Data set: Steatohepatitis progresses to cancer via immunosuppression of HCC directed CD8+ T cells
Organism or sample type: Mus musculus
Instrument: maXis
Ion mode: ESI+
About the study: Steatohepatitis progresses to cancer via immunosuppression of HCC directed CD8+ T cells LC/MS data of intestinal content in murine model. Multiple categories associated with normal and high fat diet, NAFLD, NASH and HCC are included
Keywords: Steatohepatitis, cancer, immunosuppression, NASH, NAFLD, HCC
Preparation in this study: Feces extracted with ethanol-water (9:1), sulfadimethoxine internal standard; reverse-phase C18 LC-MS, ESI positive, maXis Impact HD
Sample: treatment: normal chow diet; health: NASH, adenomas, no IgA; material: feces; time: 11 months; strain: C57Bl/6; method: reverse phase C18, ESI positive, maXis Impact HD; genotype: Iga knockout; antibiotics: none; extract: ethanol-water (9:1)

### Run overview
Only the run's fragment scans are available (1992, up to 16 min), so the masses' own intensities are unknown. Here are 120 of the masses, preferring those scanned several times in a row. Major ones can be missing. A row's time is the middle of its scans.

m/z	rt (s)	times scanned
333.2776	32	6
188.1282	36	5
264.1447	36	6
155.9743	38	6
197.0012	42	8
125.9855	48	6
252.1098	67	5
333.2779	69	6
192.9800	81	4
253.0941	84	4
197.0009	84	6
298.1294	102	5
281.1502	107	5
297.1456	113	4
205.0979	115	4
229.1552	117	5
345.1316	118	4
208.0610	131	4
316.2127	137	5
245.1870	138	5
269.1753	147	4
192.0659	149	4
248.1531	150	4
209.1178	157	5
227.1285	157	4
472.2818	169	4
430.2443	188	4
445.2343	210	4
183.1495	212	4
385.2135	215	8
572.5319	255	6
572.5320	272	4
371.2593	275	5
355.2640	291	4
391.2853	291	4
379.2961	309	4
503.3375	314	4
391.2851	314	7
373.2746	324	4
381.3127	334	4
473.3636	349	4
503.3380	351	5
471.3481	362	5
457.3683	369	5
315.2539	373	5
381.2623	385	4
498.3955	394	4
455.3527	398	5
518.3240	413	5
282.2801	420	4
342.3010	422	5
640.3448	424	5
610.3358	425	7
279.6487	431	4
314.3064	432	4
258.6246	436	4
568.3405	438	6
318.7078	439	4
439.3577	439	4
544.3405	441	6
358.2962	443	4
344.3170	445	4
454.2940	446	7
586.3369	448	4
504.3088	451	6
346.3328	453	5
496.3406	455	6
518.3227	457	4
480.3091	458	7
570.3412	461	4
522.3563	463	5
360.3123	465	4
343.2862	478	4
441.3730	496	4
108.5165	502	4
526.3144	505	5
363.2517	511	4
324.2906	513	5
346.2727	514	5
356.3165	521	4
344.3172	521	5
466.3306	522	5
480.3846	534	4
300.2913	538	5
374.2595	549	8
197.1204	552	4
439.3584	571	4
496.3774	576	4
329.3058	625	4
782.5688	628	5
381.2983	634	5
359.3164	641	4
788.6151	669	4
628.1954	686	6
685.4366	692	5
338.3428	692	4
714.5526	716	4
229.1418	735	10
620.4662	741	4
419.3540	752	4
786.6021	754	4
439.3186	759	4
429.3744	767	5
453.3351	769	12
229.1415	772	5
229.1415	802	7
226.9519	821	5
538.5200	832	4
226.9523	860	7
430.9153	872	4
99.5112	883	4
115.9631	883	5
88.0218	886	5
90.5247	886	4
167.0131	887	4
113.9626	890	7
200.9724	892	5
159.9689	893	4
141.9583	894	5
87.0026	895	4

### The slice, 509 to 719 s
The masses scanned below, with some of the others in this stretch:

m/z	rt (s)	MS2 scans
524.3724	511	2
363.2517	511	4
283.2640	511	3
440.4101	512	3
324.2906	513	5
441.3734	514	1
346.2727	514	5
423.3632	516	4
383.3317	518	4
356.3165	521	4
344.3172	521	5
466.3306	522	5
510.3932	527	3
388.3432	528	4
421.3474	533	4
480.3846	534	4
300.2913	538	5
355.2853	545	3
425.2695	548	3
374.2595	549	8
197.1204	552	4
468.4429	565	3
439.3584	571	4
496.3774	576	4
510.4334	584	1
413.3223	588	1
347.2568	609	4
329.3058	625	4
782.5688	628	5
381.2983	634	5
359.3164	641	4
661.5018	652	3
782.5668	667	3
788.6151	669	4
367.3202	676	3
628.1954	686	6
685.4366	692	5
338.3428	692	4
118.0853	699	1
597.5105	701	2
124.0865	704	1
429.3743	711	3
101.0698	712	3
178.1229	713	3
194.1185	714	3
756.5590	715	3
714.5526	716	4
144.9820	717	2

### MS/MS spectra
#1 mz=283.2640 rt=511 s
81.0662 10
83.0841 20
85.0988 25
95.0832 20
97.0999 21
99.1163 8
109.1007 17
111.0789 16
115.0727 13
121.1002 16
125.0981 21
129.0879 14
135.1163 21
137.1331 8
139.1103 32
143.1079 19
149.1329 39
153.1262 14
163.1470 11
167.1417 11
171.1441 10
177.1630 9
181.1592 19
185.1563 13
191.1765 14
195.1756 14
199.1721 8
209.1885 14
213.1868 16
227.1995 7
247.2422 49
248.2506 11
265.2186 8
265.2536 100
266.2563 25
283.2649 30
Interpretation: The ion is C18H35O2+. (p = 1.00).
Peak formulas, by exact mass:
283.2649: precursor
265.2536: C18H33O+ loss of H2O
247.2422: C18H31+ loss of 2 H2O
227.1995: C14H27O2+ loss of C4H8
213.1868: C13H25O2+ loss of C5H10
209.1885: C14H25O+ loss of C4H10O
195.1756: C13H23O+ loss of C5H12O
181.1592: C12H21O+ loss of C6H14O
167.1417: C11H19O+ loss of C7H16O
153.1262: C10H17O+ loss of C8H18O
149.1329: C11H17+
143.1079: C8H15O2+ loss of C10H20
139.1103: C9H15O+ loss of C9H20O
137.1331: C10H17+ loss of C8H18O2
135.1163: C10H15+
121.1002: C9H13+
111.0789: C7H11O+ loss of C11H24O
109.1007: C8H13+ loss of C10H22O2
99.1163: C7H15+ loss of C11H20O2
97.0999: C7H13+ loss of C11H22O2
83.0841: C6H11+

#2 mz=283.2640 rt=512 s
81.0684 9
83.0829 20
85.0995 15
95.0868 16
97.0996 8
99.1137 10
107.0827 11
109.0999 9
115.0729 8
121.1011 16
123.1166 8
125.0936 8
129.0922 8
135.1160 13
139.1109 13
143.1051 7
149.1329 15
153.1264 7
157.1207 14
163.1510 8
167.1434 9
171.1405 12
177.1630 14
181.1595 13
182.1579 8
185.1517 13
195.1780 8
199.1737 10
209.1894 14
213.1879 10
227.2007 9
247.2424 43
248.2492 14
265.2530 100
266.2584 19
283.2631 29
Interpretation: The ion is C18H35O2+. (p = 1.00).
Peak formulas, by exact mass:
283.2631: precursor
265.2530: C18H33O+ loss of H2O
247.2424: C18H31+ loss of 2 H2O
227.2007: C14H27O2+ loss of C4H8
209.1894: C14H25O+ loss of C4H10O
185.1517: C11H21O2+ loss of C7H14
181.1595: C12H21O+ loss of C6H14O
167.1434: C11H19O+ loss of C7H16O
157.1207: C9H17O2+ loss of C9H18
153.1264: C10H17O+ loss of C8H18O
149.1329: C11H17+
143.1051: C8H15O2+ loss of C10H20
139.1109: C9H15O+ loss of C9H20O
135.1160: C10H15+
129.0922: C7H13O2+ loss of C11H22
123.1166: C9H15+ loss of C9H20O2
121.1011: C9H13+
109.0999: C8H13+ loss of C10H22O2
97.0996: C7H13+ loss of C11H22O2
95.0868: C7H11+ loss of C11H24O2
85.0995: C6H13+ loss of C12H22O2
81.0684: C6H9+

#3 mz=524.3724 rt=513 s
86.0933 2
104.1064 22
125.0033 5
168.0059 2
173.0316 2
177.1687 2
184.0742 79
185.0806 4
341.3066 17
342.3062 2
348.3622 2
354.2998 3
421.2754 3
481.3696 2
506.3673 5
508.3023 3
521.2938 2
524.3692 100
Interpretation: Fragments are those of a lysophosphatidylcholine. Mass fits LPC 18:0, C26H54NO7P, as [M+H]+. The spectrum gives chain length, not branching or attachment site.
Peak formulas, by exact mass:
524.3692: precursor
341.3066: C21H41O3+ loss of C5H14NO4P
104.1064: C5H14NO+

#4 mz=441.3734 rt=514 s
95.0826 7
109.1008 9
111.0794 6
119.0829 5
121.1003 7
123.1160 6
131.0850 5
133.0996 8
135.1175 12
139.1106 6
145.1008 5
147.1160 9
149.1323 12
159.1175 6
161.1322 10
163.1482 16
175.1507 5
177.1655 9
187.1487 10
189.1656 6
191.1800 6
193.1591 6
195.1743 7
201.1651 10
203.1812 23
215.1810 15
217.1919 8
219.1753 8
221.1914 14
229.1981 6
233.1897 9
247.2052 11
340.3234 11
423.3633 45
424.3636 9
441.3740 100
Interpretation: Level 3: C30H48O2 | [M+H]+ | Soyaspongenol C or isomer | CC1(C)C=CC2(C)CCC3(C)C(=CCC4C5(C)CCC(O)C(C)(CO)C5CCC43C)C2C1. Class: Prenol lipids.
Peak formulas, by exact mass:
441.3740: precursor
423.3633: C30H47O+ loss of H2O
247.2052: C17H27O+ loss of C13H22O
233.1897: C16H25O+
221.1914: C15H25O+
219.1753: C15H23O+
215.1810: C16H23+
203.1812: C15H23+
201.1651: C15H21+
191.1800: C14H23+
189.1656: C14H21+
187.1487: C14H19+
177.1655: C13H21+
163.1482: C12H19+
161.1322: C12H17+
159.1175: C12H15+
149.1323: C11H17+
147.1160: C11H15+
145.1008: C11H13+
135.1175: C10H15+
133.0996: C10H13+
131.0850: C10H11+
123.1160: C9H15+
121.1003: C9H13+
111.0794: C7H11O+
109.1008: C8H13+

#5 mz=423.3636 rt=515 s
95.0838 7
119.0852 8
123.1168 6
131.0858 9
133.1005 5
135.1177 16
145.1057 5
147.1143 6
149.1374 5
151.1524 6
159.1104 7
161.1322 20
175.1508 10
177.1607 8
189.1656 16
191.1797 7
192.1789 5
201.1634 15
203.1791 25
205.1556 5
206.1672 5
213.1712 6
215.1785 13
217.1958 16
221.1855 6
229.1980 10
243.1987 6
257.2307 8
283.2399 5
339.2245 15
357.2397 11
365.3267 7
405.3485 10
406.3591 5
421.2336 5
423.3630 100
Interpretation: Appears at about the same time as scan 4, and together they fit one molecule, C30H48O2, as [M+H]+ there and [M+H-H2O]+ here. So this ion is probably C30H47O+.
Peak formulas, by exact mass:
423.3630: precursor
405.3485: C30H45+ loss of H2O
283.2399: C21H31+ loss of C9H16O
217.1958: C16H25+
215.1785: C16H23+
203.1791: C15H23+
201.1634: C15H21+
191.1797: C14H23+
189.1656: C14H21+
161.1322: C12H17+
135.1177: C10H15+
133.1005: C10H13+
131.0858: C10H11+
123.1168: C9H15+
119.0852: C9H11+
95.0838: C7H11+

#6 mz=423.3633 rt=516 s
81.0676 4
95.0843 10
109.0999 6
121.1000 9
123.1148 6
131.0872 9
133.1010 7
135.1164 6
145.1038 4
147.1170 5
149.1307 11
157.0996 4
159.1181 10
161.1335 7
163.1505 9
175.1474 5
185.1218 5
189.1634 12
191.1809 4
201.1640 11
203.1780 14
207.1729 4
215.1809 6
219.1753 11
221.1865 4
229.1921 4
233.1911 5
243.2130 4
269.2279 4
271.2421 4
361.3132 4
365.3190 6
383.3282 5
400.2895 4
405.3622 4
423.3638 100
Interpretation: Appears at about the same time as scan 4, and together they fit one molecule, C30H48O2, as [M+H]+ there and [M+H-H2O]+ here. That would make the ion C30H47O+.
Peak formulas, by exact mass:
423.3638: precursor
383.3282: C27H43O+ loss of C3H4
365.3190: C27H41+ loss of C3H6O
271.2421: C20H31+ loss of C10H16O
269.2279: C20H29+ loss of C10H18O
243.2130: C18H27+ loss of C12H20O
233.1911: C16H25O+ loss of C14H22
219.1753: C15H23O+
215.1809: C16H23+
207.1729: C14H23O+
203.1780: C15H23+
201.1640: C15H21+
191.1809: C14H23+
189.1634: C14H21+
175.1474: C13H19+
161.1335: C12H17+
159.1181: C12H15+
157.0996: C12H13+
149.1307: C11H17+
147.1170: C11H15+
135.1164: C10H15+
133.1010: C10H13+
131.0872: C10H11+
121.1000: C9H13+
109.0999: C8H13+
95.0843: C7H11+

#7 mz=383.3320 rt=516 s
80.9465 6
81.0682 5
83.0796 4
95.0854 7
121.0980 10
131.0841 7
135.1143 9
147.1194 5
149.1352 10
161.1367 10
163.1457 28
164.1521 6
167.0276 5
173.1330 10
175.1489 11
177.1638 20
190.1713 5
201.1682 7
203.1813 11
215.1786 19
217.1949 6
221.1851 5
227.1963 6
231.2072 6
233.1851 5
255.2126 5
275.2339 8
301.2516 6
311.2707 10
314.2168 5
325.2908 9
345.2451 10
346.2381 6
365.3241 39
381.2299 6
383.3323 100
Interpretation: The ion is C27H43O+. (p = 1.00).
Peak formulas, by exact mass:
365.3241: C27H41+ loss of H2O
325.2908: C24H37+ loss of C3H6O
311.2707: C23H35+ loss of C4H8O
301.2516: C21H33O+ loss of C6H10
275.2339: C19H31O+ loss of C8H12
255.2126: C19H27+ loss of C8H16O
217.1949: C16H25+ loss of C11H18O
215.1786: C16H23+ loss of C11H20O
203.1813: C15H23+ loss of C12H20O
177.1638: C13H21+
175.1489: C13H19+
173.1330: C13H17+
131.0841: C10H11+
95.0854: C7H11+
81.0682: C6H9+

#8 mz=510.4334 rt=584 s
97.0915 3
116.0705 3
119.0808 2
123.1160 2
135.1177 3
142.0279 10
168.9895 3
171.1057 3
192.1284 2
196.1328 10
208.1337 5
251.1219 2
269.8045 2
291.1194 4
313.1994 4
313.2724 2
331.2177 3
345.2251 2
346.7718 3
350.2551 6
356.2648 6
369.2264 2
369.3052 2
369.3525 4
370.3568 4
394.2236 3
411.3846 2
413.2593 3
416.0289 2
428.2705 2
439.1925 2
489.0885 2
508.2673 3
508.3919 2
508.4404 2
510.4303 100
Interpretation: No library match. No confident formula. By mass alone: 135.1177 C10H15+, 116.0705 C5H10NO2+.

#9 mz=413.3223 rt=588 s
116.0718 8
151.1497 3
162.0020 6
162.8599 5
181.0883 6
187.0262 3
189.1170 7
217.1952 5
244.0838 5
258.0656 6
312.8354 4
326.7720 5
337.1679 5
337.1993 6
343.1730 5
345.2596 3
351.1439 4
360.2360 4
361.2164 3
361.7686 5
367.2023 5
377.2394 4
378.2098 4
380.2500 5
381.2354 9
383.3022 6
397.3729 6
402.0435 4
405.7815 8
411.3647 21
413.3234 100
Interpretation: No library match. No confident formula. Mass differences fit C5H8 to 345.2596. By mass alone: 151.1497 C11H19+, 116.0718 C5H10NO2+.

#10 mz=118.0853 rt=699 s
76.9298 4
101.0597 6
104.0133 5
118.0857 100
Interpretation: Tentative composition C5H12NO2+.

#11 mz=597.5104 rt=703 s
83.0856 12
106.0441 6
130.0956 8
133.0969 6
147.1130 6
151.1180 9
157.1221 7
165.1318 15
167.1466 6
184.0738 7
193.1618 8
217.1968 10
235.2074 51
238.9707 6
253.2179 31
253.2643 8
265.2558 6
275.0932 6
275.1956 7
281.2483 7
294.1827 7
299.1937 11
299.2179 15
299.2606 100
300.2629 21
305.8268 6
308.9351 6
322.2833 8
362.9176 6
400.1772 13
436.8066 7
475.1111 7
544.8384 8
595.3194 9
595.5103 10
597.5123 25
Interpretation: Tentative composition C36H69O6+. This scan alone may not settle the call. (p = 0.79).
Peak formulas, by exact mass:
597.5123: precursor
299.2606: C18H35O3+
281.2483: C18H33O2+
253.2179: C16H29O2+
235.2074: C16H27O+
217.1968: C16H25+
157.1221: C9H17O2+
83.0856: C6H11+

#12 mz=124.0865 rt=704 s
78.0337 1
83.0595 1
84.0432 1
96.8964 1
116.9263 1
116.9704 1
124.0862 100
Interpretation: Tentative composition C6H10N3+.

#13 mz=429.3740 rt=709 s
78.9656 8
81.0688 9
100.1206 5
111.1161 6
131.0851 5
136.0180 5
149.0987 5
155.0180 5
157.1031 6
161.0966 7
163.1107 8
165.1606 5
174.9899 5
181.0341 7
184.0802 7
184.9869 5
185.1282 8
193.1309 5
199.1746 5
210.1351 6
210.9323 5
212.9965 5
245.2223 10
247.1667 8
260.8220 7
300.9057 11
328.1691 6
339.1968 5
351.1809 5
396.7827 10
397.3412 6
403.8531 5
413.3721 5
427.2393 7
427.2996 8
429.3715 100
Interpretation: The ion is C29H49O2+. This scan alone may not settle the call.

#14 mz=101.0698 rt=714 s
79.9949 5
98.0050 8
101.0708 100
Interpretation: Tentative composition C4H9N2O+. This scan alone may not settle the call.

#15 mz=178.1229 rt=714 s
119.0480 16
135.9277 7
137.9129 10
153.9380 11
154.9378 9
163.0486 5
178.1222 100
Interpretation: The ion is C11H16NO+. This scan alone may not settle the call.

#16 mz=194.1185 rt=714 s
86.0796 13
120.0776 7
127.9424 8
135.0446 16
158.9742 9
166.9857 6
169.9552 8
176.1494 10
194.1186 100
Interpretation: Tentative composition C11H16NO2+. This scan alone may not settle the call.

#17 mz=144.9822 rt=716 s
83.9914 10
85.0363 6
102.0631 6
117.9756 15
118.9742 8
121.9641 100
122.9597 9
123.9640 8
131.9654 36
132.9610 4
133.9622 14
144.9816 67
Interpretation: Reads as inorganic or metal-containing ion. (p = 0.80)

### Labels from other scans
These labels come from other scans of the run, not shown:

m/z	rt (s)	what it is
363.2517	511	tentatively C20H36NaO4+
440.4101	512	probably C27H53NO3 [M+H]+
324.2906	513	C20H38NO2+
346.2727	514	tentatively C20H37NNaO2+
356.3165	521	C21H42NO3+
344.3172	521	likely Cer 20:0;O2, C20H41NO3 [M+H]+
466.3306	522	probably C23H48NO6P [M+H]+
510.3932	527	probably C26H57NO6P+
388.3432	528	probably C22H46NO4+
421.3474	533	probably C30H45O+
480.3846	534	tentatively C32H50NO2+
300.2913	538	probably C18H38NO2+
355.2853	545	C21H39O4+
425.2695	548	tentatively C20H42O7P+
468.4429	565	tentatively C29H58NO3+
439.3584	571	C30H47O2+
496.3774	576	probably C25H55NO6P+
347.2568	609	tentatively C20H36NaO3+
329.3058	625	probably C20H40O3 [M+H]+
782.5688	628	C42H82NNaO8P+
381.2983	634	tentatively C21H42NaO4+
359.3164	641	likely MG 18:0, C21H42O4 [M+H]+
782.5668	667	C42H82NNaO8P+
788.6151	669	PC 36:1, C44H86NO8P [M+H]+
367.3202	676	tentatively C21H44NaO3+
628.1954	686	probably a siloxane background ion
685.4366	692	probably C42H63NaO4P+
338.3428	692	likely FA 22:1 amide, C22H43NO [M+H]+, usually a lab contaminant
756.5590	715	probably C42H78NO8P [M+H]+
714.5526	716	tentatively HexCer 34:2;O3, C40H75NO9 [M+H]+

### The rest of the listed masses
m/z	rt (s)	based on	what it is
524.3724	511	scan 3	LPC 18:0, C26H54NO7P [M+H]+
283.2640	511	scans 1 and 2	C18H35O2+
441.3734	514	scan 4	tentatively Soyaspongenol C or an isomer, C30H48O2 [M+H]+
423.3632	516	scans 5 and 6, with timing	probably [M+H-H2O]+ of the molecule that gives 441.3734 (tentatively Soyaspongenol C or an isomer)
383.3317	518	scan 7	C27H43O+
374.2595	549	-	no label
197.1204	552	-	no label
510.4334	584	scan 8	no label
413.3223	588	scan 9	no label
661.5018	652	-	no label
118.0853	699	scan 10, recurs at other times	tentatively C5H12NO2+ (perhaps background, or a peak's tail)
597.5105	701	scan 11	tentatively C36H69O6+
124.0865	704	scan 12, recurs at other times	tentatively C6H10N3+ (perhaps background, or a peak's tail)
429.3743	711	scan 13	probably C29H49O2+
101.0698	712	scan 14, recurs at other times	tentatively C4H9N2O+ (perhaps background, or a peak's tail)
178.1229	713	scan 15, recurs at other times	probably C11H16NO+ (perhaps background, or a peak's tail)
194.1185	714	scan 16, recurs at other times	tentatively C11H16NO2+ (perhaps background, or a peak's tail)
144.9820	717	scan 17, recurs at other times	probably an inorganic or metal-containing ion (perhaps background, or a peak's tail)

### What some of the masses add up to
- At 514 s, 2 masses probably come from one molecule, tentatively Soyaspongenol C or an isomer (C30H48O2): 441.3734 [M+H]+ and 423.3632 [M+H-H2O]+.